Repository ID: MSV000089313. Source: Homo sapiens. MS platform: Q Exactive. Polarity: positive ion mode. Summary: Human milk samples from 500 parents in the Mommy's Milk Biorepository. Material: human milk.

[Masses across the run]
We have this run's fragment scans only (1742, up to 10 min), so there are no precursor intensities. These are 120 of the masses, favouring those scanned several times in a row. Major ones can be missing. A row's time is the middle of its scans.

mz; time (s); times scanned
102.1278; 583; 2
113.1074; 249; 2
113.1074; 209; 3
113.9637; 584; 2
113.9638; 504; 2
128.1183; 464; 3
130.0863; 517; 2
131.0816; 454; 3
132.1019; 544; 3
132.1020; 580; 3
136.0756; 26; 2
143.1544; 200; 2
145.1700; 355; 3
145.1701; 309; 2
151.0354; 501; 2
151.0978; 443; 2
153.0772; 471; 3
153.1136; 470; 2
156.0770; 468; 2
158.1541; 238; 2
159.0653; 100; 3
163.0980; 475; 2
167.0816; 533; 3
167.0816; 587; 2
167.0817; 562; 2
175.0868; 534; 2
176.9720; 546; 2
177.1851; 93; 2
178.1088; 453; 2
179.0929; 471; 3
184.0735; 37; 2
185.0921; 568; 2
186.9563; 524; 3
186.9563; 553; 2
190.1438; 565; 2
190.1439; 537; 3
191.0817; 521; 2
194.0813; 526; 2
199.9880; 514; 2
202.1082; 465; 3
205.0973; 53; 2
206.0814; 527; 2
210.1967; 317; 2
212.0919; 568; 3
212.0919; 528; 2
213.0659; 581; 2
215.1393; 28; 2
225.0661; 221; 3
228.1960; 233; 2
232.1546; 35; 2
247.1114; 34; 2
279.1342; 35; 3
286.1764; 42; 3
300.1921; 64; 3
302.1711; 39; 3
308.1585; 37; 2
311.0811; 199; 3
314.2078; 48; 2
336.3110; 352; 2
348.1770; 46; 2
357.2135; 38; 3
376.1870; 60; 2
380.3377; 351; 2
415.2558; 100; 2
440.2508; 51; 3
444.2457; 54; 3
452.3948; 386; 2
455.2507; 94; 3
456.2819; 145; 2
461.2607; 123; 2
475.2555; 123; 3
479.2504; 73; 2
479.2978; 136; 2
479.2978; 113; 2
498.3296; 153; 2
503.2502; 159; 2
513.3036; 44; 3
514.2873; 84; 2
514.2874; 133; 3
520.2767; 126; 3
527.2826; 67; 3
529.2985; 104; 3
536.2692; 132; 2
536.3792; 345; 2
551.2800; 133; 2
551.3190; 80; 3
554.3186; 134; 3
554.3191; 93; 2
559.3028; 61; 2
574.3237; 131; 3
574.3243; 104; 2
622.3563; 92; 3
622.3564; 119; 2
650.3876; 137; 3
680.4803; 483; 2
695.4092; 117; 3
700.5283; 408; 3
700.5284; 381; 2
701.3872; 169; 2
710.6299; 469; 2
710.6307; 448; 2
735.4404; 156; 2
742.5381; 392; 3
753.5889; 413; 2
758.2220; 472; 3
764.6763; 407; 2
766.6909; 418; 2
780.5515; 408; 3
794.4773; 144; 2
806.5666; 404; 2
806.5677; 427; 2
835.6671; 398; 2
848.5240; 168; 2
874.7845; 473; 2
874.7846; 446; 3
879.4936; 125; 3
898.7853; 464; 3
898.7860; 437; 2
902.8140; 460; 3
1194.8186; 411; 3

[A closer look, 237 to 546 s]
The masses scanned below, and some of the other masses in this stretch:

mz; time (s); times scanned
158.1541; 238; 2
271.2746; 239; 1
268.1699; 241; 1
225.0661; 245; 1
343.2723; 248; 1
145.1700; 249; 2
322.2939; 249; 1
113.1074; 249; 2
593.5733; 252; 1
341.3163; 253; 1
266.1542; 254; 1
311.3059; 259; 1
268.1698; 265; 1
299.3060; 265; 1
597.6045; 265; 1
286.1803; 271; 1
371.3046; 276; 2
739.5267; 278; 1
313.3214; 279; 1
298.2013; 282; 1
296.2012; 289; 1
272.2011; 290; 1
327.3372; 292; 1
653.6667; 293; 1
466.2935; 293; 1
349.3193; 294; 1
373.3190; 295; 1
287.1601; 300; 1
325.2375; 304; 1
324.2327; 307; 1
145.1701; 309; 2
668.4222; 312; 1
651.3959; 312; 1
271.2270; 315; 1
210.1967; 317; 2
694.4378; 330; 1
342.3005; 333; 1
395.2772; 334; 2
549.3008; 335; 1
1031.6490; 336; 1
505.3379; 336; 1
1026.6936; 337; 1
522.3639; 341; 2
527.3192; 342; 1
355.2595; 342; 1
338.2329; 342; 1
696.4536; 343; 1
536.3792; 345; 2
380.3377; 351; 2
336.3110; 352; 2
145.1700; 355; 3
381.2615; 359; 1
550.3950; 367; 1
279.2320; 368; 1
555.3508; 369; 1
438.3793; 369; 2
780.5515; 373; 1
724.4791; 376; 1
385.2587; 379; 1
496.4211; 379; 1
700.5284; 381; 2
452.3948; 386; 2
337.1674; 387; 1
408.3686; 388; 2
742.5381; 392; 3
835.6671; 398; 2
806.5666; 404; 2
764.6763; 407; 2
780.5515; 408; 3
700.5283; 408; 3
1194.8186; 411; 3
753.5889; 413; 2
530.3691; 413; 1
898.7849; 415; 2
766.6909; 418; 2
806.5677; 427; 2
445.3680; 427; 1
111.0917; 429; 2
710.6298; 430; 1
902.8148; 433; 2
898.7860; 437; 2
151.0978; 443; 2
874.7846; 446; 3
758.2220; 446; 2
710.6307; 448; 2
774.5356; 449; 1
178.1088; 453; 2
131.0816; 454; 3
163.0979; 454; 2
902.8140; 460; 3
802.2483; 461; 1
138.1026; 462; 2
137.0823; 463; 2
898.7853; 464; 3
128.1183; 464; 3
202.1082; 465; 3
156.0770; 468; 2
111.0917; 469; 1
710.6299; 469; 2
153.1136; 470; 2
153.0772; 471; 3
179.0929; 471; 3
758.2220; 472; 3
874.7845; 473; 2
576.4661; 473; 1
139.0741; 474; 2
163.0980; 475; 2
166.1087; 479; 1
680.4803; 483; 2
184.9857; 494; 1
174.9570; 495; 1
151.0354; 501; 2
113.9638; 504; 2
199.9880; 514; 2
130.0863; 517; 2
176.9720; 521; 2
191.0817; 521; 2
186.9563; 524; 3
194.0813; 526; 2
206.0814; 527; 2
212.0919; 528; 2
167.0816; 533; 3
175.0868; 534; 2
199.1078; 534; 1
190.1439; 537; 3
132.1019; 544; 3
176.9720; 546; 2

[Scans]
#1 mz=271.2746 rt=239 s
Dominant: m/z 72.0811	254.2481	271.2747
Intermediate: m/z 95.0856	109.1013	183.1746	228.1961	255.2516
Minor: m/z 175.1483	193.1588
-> C16H35N2O+; most likely C16H34N2O as [M+H]+. No structure assigned.
Assigned peaks:
  72.0811: C4H10N+
  95.0856: C7H11+
  109.1013: C8H13+
  183.1746: C12H23O+
  254.2481: C16H32NO+
  271.2747: precursor

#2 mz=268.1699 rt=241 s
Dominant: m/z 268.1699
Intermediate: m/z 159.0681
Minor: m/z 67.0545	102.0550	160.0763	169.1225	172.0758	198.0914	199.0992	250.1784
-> C18H22NO+; most likely C18H21NO as [M+H]+. No structure assigned. Likely class: Quinolines and derivatives.
Assigned peaks:
  67.0545: C5H7+
  159.0681: C10H9NO+•
  160.0763: C10H10NO+
  172.0758: C11H10NO+
  198.0914: C13H12NO+
  199.0992: C13H13NO+•
  268.1699: precursor

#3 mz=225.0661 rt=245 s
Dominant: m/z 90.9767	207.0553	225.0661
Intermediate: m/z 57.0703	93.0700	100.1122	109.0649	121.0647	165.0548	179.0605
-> The ion is C13H9N2O2+.

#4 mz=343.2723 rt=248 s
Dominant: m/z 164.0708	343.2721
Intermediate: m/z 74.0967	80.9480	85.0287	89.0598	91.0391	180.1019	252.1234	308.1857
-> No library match. No confident formula. Low-mass fragments fit 91.0391 C3H7O3+, 89.0598 C4H9O2+, 85.0287 C4H5O2+, 74.0967 C4H12N+. Possible markers: 89.0598 (polyethylene glycol unit).

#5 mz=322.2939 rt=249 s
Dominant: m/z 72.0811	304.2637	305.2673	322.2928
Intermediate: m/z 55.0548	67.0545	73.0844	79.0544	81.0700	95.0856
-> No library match. No confident formula. Mass differences fit NH3 to 305.2673. Low-mass fragments fit 95.0856 C7H11+, 81.0700 C6H9+, 79.0544 C6H7+, 72.0811 C4H10N+, 67.0545 C5H7+.

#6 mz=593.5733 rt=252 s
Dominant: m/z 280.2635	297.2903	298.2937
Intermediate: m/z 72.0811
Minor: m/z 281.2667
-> The ion at 297.2903 would be the monomer if this is a proton-bound dimer. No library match. Formula candidates: C36H73N4O2+ 0.30. Low-mass fragments fit 72.0811 C4H10N+.

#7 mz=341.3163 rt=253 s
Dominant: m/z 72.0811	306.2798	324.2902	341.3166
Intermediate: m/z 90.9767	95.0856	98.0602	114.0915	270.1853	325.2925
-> Tentatively the lipid FA 16:1;O amide of putrescine (C20H40N2O2, [M+H]+).
Assigned peaks:
  72.0811: C4H10N+
  95.0856: C7H11+
  98.0602: C5H8NO+
  114.0915: C6H12NO+
  306.2798: C20H36NO+
  324.2902: C20H38NO2+
  341.3166: precursor

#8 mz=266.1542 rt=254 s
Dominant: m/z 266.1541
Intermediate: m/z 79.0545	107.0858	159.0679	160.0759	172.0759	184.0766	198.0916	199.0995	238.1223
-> Best formula C18H19NO as [M+H]+; not identified further.
Assigned peaks:
  79.0545: C6H7+
  107.0858: C8H11+
  159.0679: C10H9NO+•
  160.0759: C10H10NO+
  172.0759: C11H10NO+
  184.0766: C12H10NO+
  198.0916: C13H12NO+
  199.0995: C13H13NO+•
  238.1223: C16H16NO+
  266.1541: precursor

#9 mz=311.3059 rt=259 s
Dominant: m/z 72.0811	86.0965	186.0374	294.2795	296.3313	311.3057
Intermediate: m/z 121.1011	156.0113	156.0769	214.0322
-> The ion is C19H39N2O+.
Assigned peaks:
  72.0811: C4H10N+
  86.0965: C5H12N+
  121.1011: C9H13+
  294.2795: C19H36NO+
  311.3057: precursor

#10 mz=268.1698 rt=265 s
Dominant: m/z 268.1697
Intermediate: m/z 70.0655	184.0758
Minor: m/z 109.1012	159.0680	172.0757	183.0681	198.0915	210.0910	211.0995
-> Formula C18H21NO ([M+H]+), rings plus double bonds: 9. No structure assigned.
Assigned peaks:
  70.0655: C4H8N+
  109.1012: C8H13+
  159.0680: C10H9NO+•
  172.0757: C11H10NO+
  183.0681: C12H9NO+•
  184.0758: C12H10NO+
  198.0915: C13H12NO+
  210.0910: C14H12NO+
  211.0995: C14H13NO+•
  268.1697: precursor

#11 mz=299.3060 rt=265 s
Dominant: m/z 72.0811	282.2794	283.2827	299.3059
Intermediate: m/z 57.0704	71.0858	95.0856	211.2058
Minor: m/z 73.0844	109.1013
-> The ion is C18H39N2O+. Likely class: Fatty Acyls.
Assigned peaks:
  57.0704: C4H9+
  71.0858: C5H11+
  72.0811: C4H10N+
  95.0856: C7H11+
  211.2058: C14H27O+
  282.2794: C18H36NO+
  299.3059: precursor

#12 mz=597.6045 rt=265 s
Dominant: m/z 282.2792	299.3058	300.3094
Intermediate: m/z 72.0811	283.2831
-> Tentative composition C36H77N4O2+. Another ion of the same compound would help confirm this.
Assigned peaks:
  72.0811: C4H10N+
  282.2792: C18H36NO+
  299.3058: C18H39N2O+

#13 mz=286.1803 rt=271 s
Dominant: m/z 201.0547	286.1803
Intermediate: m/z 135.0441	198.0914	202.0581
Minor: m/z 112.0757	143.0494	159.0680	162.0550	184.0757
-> C18H24NO2+; most likely C18H23NO2 as [M+H]+. No structure assigned.

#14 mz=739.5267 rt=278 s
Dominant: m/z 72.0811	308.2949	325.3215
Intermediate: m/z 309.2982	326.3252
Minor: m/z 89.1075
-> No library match. Formula candidates: C44H71N2O7+ 0.27. Low-mass fragments fit 72.0811 C4H10N+.

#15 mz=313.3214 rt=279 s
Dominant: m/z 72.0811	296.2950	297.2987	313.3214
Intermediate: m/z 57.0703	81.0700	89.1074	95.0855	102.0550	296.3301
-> C19H41N2O+; most likely C19H40N2O as [M+H]+. No structure assigned.
Assigned peaks:
  57.0703: C4H9+
  72.0811: C4H10N+
  81.0700: C6H9+
  89.1074: C4H13N2+
  95.0855: C7H11+
  296.2950: C19H38NO+
  313.3214: precursor

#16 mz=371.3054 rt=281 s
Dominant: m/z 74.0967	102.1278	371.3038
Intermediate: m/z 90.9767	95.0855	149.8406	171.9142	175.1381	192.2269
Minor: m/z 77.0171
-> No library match. Formula candidates: C24H39N2O+ 0.52. If right, neutral C24H38N2O, [M+H]+. If C24H39N2O+: fragments: 102.1278 C6H16N+, 95.0855 C7H11+, 74.0967 C4H12N+.

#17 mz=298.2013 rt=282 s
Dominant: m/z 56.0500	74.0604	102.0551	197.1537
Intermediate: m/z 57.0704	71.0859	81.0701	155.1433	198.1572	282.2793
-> [M+H]+ of 3-oxo-C12 homoserine lactone (C16H27NO4); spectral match. CCCCCCCCCC(=O)CC(=O)NC1CCOC1=O.
Assigned peaks:
  56.0500: C3H6N+
  57.0704: C4H9+ (piece *CCCC)
  71.0859: C5H11+ (piece *CCCCC)
  74.0604: C3H8NO+
  81.0701: C6H9+
  102.0551: C4H8NO2+ (piece *NC1CCOC1=O)
  155.1433: C10H19O+ (piece *C(=O)CCCCCCCCC)
  197.1537: C12H21O2+ (piece *C(=O)CC(=O)CCCCCCCCC)

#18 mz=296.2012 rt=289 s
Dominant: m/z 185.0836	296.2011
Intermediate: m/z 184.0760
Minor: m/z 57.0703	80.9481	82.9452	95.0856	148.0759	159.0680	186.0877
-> The ion is C20H26NO+.
Assigned peaks:
  57.0703: C4H9+
  95.0856: C7H11+
  148.0759: C9H10NO+
  159.0680: C10H9NO+•
  184.0760: C12H10NO+
  185.0836: C12H11NO+•
  296.2011: precursor

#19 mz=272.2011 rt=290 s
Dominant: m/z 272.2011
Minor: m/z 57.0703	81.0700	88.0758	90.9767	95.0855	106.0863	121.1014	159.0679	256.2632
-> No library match. No confident formula. Low-mass fragments fit 121.1014 C9H13+, 95.0855 C7H11+, 88.0758 C4H10NO+, 81.0700 C6H9+, 57.0703 C4H9+.

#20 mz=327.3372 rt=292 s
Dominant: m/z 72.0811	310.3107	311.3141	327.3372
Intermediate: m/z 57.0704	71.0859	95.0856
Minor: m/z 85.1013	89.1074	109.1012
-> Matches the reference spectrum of palmitoylputrescine. Formula C20H42N2O, ion [M+H]+, structure CCCCCCCCCCCCCCCC(=O)NCCCCN. Chain, branch and double-bond positions are not determined. (Fatty Acyls).
Assigned peaks:
  57.0704: C4H9+
  71.0859: C5H11+
  72.0811: C4H10N+
  85.1013: C6H13+
  89.1074: C4H13N2+
  95.0856: C7H11+
  109.1012: C8H13+
  310.3107: C20H40NO+
  327.3372: precursor

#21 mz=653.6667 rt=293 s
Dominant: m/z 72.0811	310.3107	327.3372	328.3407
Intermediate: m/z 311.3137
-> Elutes with scan 20, and together they fit one molecule, C20H42N2O, as [M+H]+ there and [2M+H]+ here. So this ion is probably C40H85N4O2+.
Assigned peaks:
  72.0811: C4H10N+
  310.3107: C20H40NO+
  327.3372: C20H43N2O+

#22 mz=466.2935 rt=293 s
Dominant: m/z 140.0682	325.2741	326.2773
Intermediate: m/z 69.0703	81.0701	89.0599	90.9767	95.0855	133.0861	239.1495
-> Lipid: LPE 17:1 (C22H44NO7P, [M+H]+).
Assigned peaks:
  69.0703: C5H9+
  81.0701: C6H9+
  89.0599: C4H9O2+
  95.0855: C7H11+
  133.0861: C6H13O3+
  325.2741: C20H37O3+

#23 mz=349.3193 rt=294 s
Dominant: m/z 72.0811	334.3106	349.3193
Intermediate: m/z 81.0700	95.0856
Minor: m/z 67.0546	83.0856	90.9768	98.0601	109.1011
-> Elutes with scan 20, and together they fit one molecule, C20H42N2O, as [M+H]+ there and [M+Na]+ here. That would make the ion C20H42N2NaO+.

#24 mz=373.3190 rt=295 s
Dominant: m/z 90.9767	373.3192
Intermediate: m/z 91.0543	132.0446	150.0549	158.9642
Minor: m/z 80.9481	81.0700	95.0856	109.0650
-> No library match. No confident formula. Low-mass fragments fit 109.0650 C7H9O+, 95.0856 C7H11+, 91.0543 C7H7+, 81.0700 C6H9+.

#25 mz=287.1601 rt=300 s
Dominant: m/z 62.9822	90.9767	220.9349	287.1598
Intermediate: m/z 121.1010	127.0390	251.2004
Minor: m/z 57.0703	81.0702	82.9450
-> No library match. No confident formula. Low-mass fragments fit 127.0390 C6H7O3+, 121.1010 C9H13+.

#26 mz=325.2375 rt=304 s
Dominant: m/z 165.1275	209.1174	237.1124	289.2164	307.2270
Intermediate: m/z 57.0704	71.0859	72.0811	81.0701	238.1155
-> C19H33O4+; most likely C19H32O4 as [M+H]+. No structure assigned.
Assigned peaks:
  57.0704: C4H9+
  71.0859: C5H11+
  81.0701: C6H9+
  165.1275: C11H17O+
  209.1174: C12H17O3+
  289.2164: C19H29O2+
  307.2270: C19H31O3+

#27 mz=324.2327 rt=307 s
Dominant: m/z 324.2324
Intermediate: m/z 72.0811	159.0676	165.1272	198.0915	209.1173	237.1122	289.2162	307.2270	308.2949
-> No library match. No confident formula. Low-mass fragments fit 165.1272 C11H17O+, 72.0811 C4H10N+.

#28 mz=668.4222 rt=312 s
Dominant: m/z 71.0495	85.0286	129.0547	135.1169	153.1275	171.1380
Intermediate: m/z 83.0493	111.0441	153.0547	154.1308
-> C32H62NO13+; most likely C32H58O13 as [M+NH4]+. No structure assigned.
Possible structures for C32H58O13 [M+NH4]+ (probability):
  33% Rha-Rha-C10-C10, CCCCCCCC(CC(=O)O)OC(=O)CC(CCCCCCC)OC1OC(C)C(O)C(O)C1OC1OC(C)C(O)C(O)C1O
  6% CCCCCCCC(CC(=O)O)OC(=O)CC(CCCCCCC)OC1OC(C)C(O)C(OC2OC(C)C(O)C(O)C2O)C1O
  61% not listed
Assigned peaks:
  71.0495: C4H7O+
  83.0493: C5H7O+
  85.0286: C4H5O2+
  111.0441: C6H7O2+
  129.0547: C6H9O3+
  135.1169: C10H15+
  153.0547: C8H9O3+
  153.1275: C10H17O+
  171.1380: C10H19O2+

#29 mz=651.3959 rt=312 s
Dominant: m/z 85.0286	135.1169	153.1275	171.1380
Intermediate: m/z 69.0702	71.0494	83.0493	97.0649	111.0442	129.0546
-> Elutes with scan 28, and together they fit one molecule, C32H58O13, as [M+NH4]+ there and [M+H]+ here. The ion is then C32H59O13+.
Possible structures for C32H58O13 [M+H]+ (probability):
  19% Rha-Rha-C10-C10, CCCCCCCC(CC(=O)O)OC(=O)CC(CCCCCCC)OC1OC(C)C(O)C(O)C1OC1OC(C)C(O)C(O)C1O
  5% CCCCCCCC(CC(=O)O)OC(=O)CC(CCCCCCC)OC1OC(C)C(O)C(OC2OC(C)C(O)C(O)C2O)C1O
  76% not listed
Assigned peaks:
  69.0702: C5H9+
  71.0494: C4H7O+
  83.0493: C5H7O+
  85.0286: C4H5O2+
  97.0649: C6H9O+
  111.0442: C6H7O2+
  129.0546: C6H9O3+
  135.1169: C10H15+
  153.1275: C10H17O+
  171.1380: C10H19O2+

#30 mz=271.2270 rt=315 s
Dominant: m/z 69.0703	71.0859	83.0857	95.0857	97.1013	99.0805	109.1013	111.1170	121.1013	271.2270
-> The ion is C16H31O3+.
Assigned peaks:
  69.0703: C5H9+
  71.0859: C5H11+
  83.0857: C6H11+
  95.0857: C7H11+
  97.1013: C7H13+
  99.0805: C6H11O+
  109.1013: C8H13+
  111.1170: C8H15+
  121.1013: C9H13+
  271.2270: precursor

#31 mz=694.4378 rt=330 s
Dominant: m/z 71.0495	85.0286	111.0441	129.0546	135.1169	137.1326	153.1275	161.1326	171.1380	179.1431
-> [M+NH4]+ of C34H60O13; a weak lead is CCCCCCC=CCC(CC(=O)O)OC(=O)CC(CCCCCCC)OC1OC(C)C(O)C(O)C1OC1OC(C)C(O)C(O)C1O or something close to it.
Possible structures for C34H60O13 [M+NH4]+ (probability):
  17% CCCCCCC=CCC(CC(=O)O)OC(=O)CC(CCCCCCC)OC1OC(C)C(O)C(O)C1OC1OC(C)C(O)C(O)C1O
  3% CCCCCC=CCCC(CC(=O)OC(CCCCCCC)CC(=O)O)OC1OC(C)C(O)C(O)C1OC1OC(C)C(O)C(O)C1O
  80% not listed
Assigned peaks:
  71.0495: C4H7O+
  85.0286: C4H5O2+
  111.0441: C6H7O2+
  129.0546: C6H9O3+
  135.1169: C10H15+
  137.1326: C10H17+
  153.1275: C10H17O+
  161.1326: C12H17+
  171.1380: C10H19O2+
  179.1431: C12H19O+

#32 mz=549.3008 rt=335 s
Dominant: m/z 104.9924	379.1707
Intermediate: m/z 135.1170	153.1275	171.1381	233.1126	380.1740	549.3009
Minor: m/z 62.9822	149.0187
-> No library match. No confident formula. Low-mass fragments fit 171.1381 C10H19O2+, 153.1275 C10H17O+, 135.1170 C10H15+.

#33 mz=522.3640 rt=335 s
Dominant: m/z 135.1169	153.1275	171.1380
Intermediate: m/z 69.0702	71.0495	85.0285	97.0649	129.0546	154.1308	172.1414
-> Likely Rha-C10-C10, CCCCCCCC(CC(=O)O)OC(=O)CC(CCCCCCC)OC1OC(C)C(O)C(O)C1O or a close isomer (C26H48O9, [M+NH4]+). Likely class: Fatty Acyls.
Assigned peaks:
  69.0702: C5H9+
  71.0495: C4H7O+
  85.0285: C4H5O2+
  97.0649: C6H9O+
  129.0546: C6H9O3+
  135.1169: C10H15+
  153.1275: C10H17O+
  171.1380: C10H19O2+

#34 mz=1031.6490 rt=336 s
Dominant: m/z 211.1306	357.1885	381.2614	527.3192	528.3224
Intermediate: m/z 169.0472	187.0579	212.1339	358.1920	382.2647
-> The ion is C52H96NaO18+.
Assigned peaks:
  169.0472: C6H10NaO4+
  187.0579: C6H12NaO5+
  211.1306: C10H20NaO3+
  357.1885: C16H30NaO7+
  381.2614: C20H38NaO5+

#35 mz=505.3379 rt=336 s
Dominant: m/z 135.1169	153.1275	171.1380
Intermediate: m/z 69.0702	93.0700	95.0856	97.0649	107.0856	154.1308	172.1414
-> Comes out with scan 33, and the two masses fit one molecule, C26H48O9, as [M+NH4]+ there and [M+H]+ here. Neutral formula C26H48O9 ([M+H]+); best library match Rha-C10-C10, SMILES CCCCCCCC(CC(=O)O)OC(=O)CC(CCCCCCC)OC1OC(C)C(O)C(O)C1O. Stereochemistry is not determined.
Assigned peaks:
  93.0700: C7H9+
  95.0856: C7H11+
  97.0649: C6H9O+
  107.0856: C8H11+
  135.1169: C10H15+
  153.1275: C10H17O+
  171.1380: C10H19O2+

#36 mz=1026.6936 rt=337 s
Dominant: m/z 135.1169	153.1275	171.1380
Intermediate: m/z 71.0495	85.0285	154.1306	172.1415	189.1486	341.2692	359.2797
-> Comes out with scan 33, and together they fit one molecule, C26H48O9, as [M+NH4]+ there and [2M+NH4]+ here. Likely Rha-C10-C10, CCCCCCCC(CC(=O)O)OC(=O)CC(CCCCCCC)OC1OC(C)C(O)C(O)C1O or a close isomer (C26H48O9, [2M+NH4]+). Another ion of the same compound would help confirm this.
Assigned peaks:
  71.0495: C4H7O+
  85.0285: C4H5O2+
  135.1169: C10H15+
  153.1275: C10H17O+
  171.1380: C10H19O2+
  189.1486: C10H21O3+
  341.2692: C20H37O4+
  359.2797: C20H39O5+

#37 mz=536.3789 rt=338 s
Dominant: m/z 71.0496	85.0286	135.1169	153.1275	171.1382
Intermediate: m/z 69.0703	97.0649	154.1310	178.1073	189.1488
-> C27H54NO9+; most likely C27H50O9 as [M+NH4]+. No structure assigned.
Possible structures for C27H50O9 [M+NH4]+ (probability):
  14% CCCCCCCCC(CC(=O)OC(CCCCCCC)CC(=O)O)OC1OC(C)C(O)C(O)C1O
  86% not listed
Assigned peaks:
  69.0703: C5H9+
  71.0496: C4H7O+
  85.0286: C4H5O2+
  97.0649: C6H9O+
  135.1169: C10H15+
  153.1275: C10H17O+
  171.1382: C10H19O2+
  178.1073: C7H16NO4+
  189.1488: C10H21O3+

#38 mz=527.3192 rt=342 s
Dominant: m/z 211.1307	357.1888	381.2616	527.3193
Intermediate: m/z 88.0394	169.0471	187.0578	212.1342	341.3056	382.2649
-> Comes out with scan 33, and the two masses fit one molecule, C26H48O9, as [M+NH4]+ there and [M+Na]+ here. Likely Rha-C10-C10, CCCCCCCC(CC(=O)O)OC(=O)CC(CCCCCCC)OC1OC(C)C(O)C(O)C1O or a close isomer (C26H48O9, [M+Na]+).
Assigned peaks:
  169.0471: C6H10NaO4+
  187.0578: C6H12NaO5+
  211.1307: C10H20NaO3+
  341.3056: C21H41O3+
  357.1888: C16H30NaO7+
  381.2616: C20H38NaO5+
  527.3193: precursor

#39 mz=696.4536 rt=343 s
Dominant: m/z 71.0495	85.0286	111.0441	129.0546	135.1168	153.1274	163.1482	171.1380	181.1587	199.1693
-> [M+NH4]+ of C34H62O13; a weak lead is CCCCCCCCCC(CC(=O)OC(CCCCCCC)CC(=O)O)OC1OC(C)C(O)C(O)C1OC1OC(C)C(O)C(O)C1O or something close to it. Likely class: Fatty Acyls.
Possible structures for C34H62O13 [M+NH4]+ (probability):
  7% CCCCCCCCCC(CC(=O)OC(CCCCCCC)CC(=O)O)OC1OC(C)C(O)C(O)C1OC1OC(C)C(O)C(O)C1O
  5% CCCCCCCCCC(CC(=O)O)OC(=O)CC(CCCCCCC)OC1OC(C)C(O)C(O)C1OC1OC(C)C(O)C(O)C1O
  88% not listed
Assigned peaks:
  71.0495: C4H7O+
  85.0286: C4H5O2+
  111.0441: C6H7O2+
  129.0546: C6H9O3+
  135.1168: C10H15+
  153.1274: C10H17O+
  163.1482: C12H19+
  171.1380: C10H19O2+
  181.1587: C12H21O+
  199.1693: C12H23O2+

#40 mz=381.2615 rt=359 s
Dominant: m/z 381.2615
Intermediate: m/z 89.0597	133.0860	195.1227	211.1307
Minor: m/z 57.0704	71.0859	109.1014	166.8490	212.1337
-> Tentative composition C20H38NaO5+.
Assigned peaks:
  57.0704: C4H9+
  71.0859: C5H11+
  109.1014: C8H13+
  195.1227: C8H19O5+
  211.1307: C10H20NaO3+
  381.2615: precursor

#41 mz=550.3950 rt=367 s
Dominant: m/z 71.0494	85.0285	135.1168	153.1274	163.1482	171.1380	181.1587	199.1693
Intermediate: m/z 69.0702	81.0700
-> C28H56NO9+; most likely C28H52O9 as [M+NH4]+. No structure assigned. Likely class: Fatty Acyls.
Assigned peaks:
  69.0702: C5H9+
  71.0494: C4H7O+
  81.0700: C6H9+
  85.0285: C4H5O2+
  135.1168: C10H15+
  153.1274: C10H17O+
  163.1482: C12H19+
  171.1380: C10H19O2+
  181.1587: C12H21O+
  199.1693: C12H23O2+

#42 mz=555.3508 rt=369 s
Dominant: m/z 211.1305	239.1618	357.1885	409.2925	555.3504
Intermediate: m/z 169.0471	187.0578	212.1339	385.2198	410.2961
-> Elutes with scan 41, and the two masses fit one molecule, C28H52O9, as [M+NH4]+ there and [M+Na]+ here. [M+Na]+ of C28H52O9; a weak lead is CCCCCCCCCC(CC(=O)O)OC(=O)CC(CCCCCCC)OC1OC(C)C(O)C(O)C1O or something close to it. Likely class: Fatty Acyls.
Possible structures for C28H52O9 [M+Na]+ (probability):
  40% CCCCCCCCCC(CC(=O)O)OC(=O)CC(CCCCCCC)OC1OC(C)C(O)C(O)C1O
  15% CCCCCCCCCC(CC(=O)OC(CCCCCCC)CC(=O)O)OC1OC(C)C(O)C(O)C1O
  45% not listed
Assigned peaks:
  169.0471: C6H10NaO4+
  187.0578: C6H12NaO5+
  211.1305: C10H20NaO3+
  239.1618: C12H24NaO3+
  357.1885: C16H30NaO7+
  385.2198: C18H34NaO7+
  409.2925: C22H42NaO5+
  555.3504: precursor

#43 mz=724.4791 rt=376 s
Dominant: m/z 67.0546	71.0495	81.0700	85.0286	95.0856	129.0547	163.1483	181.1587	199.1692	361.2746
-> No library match. Formula candidates: C43H66NO8+ 0.68. If right, neutral C43H65NO8, [M+H]+. If C43H66NO8+: assigned product ions: 361.2746 C23H37O3+, 199.1692 C12H23O2+, 181.1587 C12H21O+, 163.1483 C12H19+, 129.0547 C6H9O3+, 95.0856 C7H11+, 85.0286 C4H5O2+, 81.0700 C6H9+, 71.0495 C4H7O+, 67.0546 C5H7+.

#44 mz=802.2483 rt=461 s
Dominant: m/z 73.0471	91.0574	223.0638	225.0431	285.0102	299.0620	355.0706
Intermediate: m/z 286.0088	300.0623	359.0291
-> Reads as siloxane background ion.

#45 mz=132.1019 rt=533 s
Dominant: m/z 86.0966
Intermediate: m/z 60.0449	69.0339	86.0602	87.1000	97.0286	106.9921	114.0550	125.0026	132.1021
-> C6H14NO2+; most likely C6H13NO2 as [M+H]+. No structure assigned.
Assigned peaks:
  60.0449: C2H6NO+
  69.0339: C4H5O+
  86.0602: C4H8NO+
  86.0966: C5H12N+
  132.1021: precursor

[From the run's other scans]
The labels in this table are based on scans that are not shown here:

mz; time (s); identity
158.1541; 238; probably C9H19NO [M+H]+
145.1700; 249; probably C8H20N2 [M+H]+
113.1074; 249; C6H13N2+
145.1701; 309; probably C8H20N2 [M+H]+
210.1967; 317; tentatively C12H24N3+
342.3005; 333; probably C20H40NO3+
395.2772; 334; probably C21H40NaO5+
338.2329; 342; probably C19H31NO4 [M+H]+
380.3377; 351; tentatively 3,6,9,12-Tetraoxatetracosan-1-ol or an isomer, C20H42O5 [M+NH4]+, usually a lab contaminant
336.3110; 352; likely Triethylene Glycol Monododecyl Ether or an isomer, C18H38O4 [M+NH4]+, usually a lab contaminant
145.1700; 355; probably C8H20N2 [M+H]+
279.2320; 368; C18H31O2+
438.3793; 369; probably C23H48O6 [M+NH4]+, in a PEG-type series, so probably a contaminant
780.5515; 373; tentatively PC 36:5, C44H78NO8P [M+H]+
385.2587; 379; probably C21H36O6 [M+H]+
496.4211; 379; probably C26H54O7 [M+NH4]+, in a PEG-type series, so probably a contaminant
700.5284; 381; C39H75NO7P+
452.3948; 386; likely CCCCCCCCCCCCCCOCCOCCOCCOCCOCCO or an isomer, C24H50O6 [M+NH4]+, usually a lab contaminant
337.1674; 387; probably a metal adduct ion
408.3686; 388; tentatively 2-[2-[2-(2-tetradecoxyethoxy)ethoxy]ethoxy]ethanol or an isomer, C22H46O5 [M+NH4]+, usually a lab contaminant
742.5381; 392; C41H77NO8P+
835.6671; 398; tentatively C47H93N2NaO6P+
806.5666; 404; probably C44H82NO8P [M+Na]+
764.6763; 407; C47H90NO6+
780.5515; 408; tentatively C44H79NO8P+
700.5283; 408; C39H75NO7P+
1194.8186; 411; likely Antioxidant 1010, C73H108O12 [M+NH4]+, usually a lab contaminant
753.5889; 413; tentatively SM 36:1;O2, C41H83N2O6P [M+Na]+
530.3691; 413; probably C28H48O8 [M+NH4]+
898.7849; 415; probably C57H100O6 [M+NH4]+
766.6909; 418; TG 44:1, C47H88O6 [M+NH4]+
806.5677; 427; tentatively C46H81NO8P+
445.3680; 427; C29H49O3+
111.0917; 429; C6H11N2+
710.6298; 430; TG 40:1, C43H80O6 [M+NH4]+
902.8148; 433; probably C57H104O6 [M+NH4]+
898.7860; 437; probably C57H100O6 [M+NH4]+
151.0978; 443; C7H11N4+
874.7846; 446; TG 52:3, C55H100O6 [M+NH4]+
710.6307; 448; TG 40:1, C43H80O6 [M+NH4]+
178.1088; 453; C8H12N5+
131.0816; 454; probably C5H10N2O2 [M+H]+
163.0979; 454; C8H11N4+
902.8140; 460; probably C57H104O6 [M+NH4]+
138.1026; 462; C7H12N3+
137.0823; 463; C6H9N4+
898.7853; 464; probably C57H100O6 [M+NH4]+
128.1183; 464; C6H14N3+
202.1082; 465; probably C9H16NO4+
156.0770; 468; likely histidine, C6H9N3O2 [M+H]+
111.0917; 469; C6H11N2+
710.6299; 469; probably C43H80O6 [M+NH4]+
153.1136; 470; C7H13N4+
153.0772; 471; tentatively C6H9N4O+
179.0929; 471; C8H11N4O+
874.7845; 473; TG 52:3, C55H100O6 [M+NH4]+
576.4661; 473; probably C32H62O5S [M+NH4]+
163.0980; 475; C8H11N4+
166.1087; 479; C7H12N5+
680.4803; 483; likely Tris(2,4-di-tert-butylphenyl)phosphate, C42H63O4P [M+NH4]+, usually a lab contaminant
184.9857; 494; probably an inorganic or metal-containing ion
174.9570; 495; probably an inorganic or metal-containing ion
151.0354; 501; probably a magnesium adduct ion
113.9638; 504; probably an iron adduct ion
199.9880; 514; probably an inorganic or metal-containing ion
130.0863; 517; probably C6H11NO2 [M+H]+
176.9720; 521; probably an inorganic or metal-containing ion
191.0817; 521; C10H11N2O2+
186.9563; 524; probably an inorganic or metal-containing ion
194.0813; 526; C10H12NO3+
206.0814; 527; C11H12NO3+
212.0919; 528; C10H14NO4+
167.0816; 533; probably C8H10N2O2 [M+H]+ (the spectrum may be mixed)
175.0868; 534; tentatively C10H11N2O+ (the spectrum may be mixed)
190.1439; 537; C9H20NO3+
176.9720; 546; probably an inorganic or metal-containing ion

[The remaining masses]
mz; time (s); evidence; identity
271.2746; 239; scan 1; probably C16H34N2O [M+H]+
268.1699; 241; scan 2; probably C18H21NO [M+H]+
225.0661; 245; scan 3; probably C13H9N2O2+
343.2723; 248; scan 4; unassigned
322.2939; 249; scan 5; unassigned
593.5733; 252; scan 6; unassigned
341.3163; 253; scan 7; tentatively FA 16:1;O amide of putrescine, C20H40N2O2 [M+H]+
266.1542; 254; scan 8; probably C18H19NO [M+H]+
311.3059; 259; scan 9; C19H39N2O+
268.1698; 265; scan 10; probably C18H21NO [M+H]+
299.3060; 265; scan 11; C18H39N2O+
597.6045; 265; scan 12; tentatively C36H77N4O2+
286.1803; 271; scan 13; probably C18H23NO2 [M+H]+
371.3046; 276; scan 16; unassigned
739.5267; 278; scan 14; unassigned
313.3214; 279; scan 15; probably C19H40N2O [M+H]+
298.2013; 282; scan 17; putatively 3-oxo-C12 homoserine lactone, C16H27NO4 [M+H]+
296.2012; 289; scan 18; C20H26NO+
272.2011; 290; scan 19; unassigned
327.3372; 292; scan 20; putatively palmitoylputrescine or an isomer, C20H42N2O [M+H]+
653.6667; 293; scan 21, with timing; probably [2M+H]+ of the molecule that gives 327.3372 (putatively palmitoylputrescine or an isomer)
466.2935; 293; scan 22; LPE 17:1, C22H44NO7P [M+H]+
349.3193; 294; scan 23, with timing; probably [M+Na]+ of the molecule that gives 327.3372 (putatively palmitoylputrescine or an isomer)
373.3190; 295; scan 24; unassigned
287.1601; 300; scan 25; unassigned
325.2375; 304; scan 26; probably C19H32O4 [M+H]+
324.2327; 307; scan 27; unassigned
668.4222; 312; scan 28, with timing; probably [M+NH4]+ of the molecule that gives 651.3959 (C32H58O13)
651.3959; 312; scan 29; probably C32H58O13 [M+H]+
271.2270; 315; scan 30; C16H31O3+
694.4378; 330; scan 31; tentatively CCCCCCC=CCC(CC(=O)O)OC(=O)CC(CCCCCCC)OC1OC(C)C(O)C(O)C1OC1OC(C)C(O)C(O)C1O or an isomer, C34H60O13 [M+NH4]+
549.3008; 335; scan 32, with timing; probably [M+2Na-H]+ of the molecule that gives 505.3379 (putatively Rha-C10-C10 or an isomer)
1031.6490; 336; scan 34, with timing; probably [2M+Na]+ of the molecule that gives 505.3379 (putatively Rha-C10-C10 or an isomer)
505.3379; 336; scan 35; putatively Rha-C10-C10 or an isomer, C26H48O9 [M+H]+
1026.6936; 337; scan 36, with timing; probably [2M+NH4]+ of the molecule that gives 505.3379 (putatively Rha-C10-C10 or an isomer)
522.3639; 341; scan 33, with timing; probably [M+NH4]+ of the molecule that gives 505.3379 (putatively Rha-C10-C10 or an isomer)
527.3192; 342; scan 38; likely Rha-C10-C10 or an isomer, C26H48O9 [M+Na]+
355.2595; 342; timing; probably [M+NH4]+ of the molecule that gives 338.2329 (C19H31NO4)
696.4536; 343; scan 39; tentatively CCCCCCCCCC(CC(=O)OC(CCCCCCC)CC(=O)O)OC1OC(C)C(O)C(O)C1OC1OC(C)C(O)C(O)C1O or an isomer, C34H62O13 [M+NH4]+
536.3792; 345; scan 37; probably C27H50O9 [M+NH4]+
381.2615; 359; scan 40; tentatively C20H38NaO5+
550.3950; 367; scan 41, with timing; probably [M+NH4]+ of the molecule that gives 555.3508 (C28H52O9)
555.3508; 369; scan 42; tentatively CCCCCCCCCC(CC(=O)O)OC(=O)CC(CCCCCCC)OC1OC(C)C(O)C(O)C1O or an isomer, C28H52O9 [M+Na]+
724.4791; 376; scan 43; unassigned
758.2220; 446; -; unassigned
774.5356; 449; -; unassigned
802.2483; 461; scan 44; probably a siloxane background ion
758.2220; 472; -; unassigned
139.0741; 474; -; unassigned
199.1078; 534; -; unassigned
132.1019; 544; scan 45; probably C6H13NO2 [M+H]+

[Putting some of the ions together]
- At 292 s, 3 masses probably come from one molecule, putatively palmitoylputrescine or an isomer (C20H42N2O): 327.3372 [M+H]+, 349.3193 [M+Na]+ and 653.6667 [2M+H]+.
- At 312 s, 2 masses probably come from one molecule, C32H58O13: 651.3959 [M+H]+ and 668.4222 [M+NH4]+.
- At 336 s, 5 masses probably come from one molecule, putatively Rha-C10-C10 or an isomer (C26H48O9): 505.3379 [M+H]+, 522.3639 [M+NH4]+, 549.3008 [M+2Na-H]+, 1031.6490 [2M+Na]+ and 1026.6936 [2M+NH4]+.
- At 342 s, 2 masses probably come from one molecule, C19H31NO4: 338.2329 [M+H]+ and 355.2595 [M+NH4]+.
- At 369 s, 2 masses probably come from one molecule, tentatively CCCCCCCCCC(CC(=O)O)OC(=O)CC(CCCCCCC)OC1OC(C)C(O)C(O)C1O or an isomer (C28H52O9): 555.3508 [M+Na]+ and 550.3950 [M+NH4]+.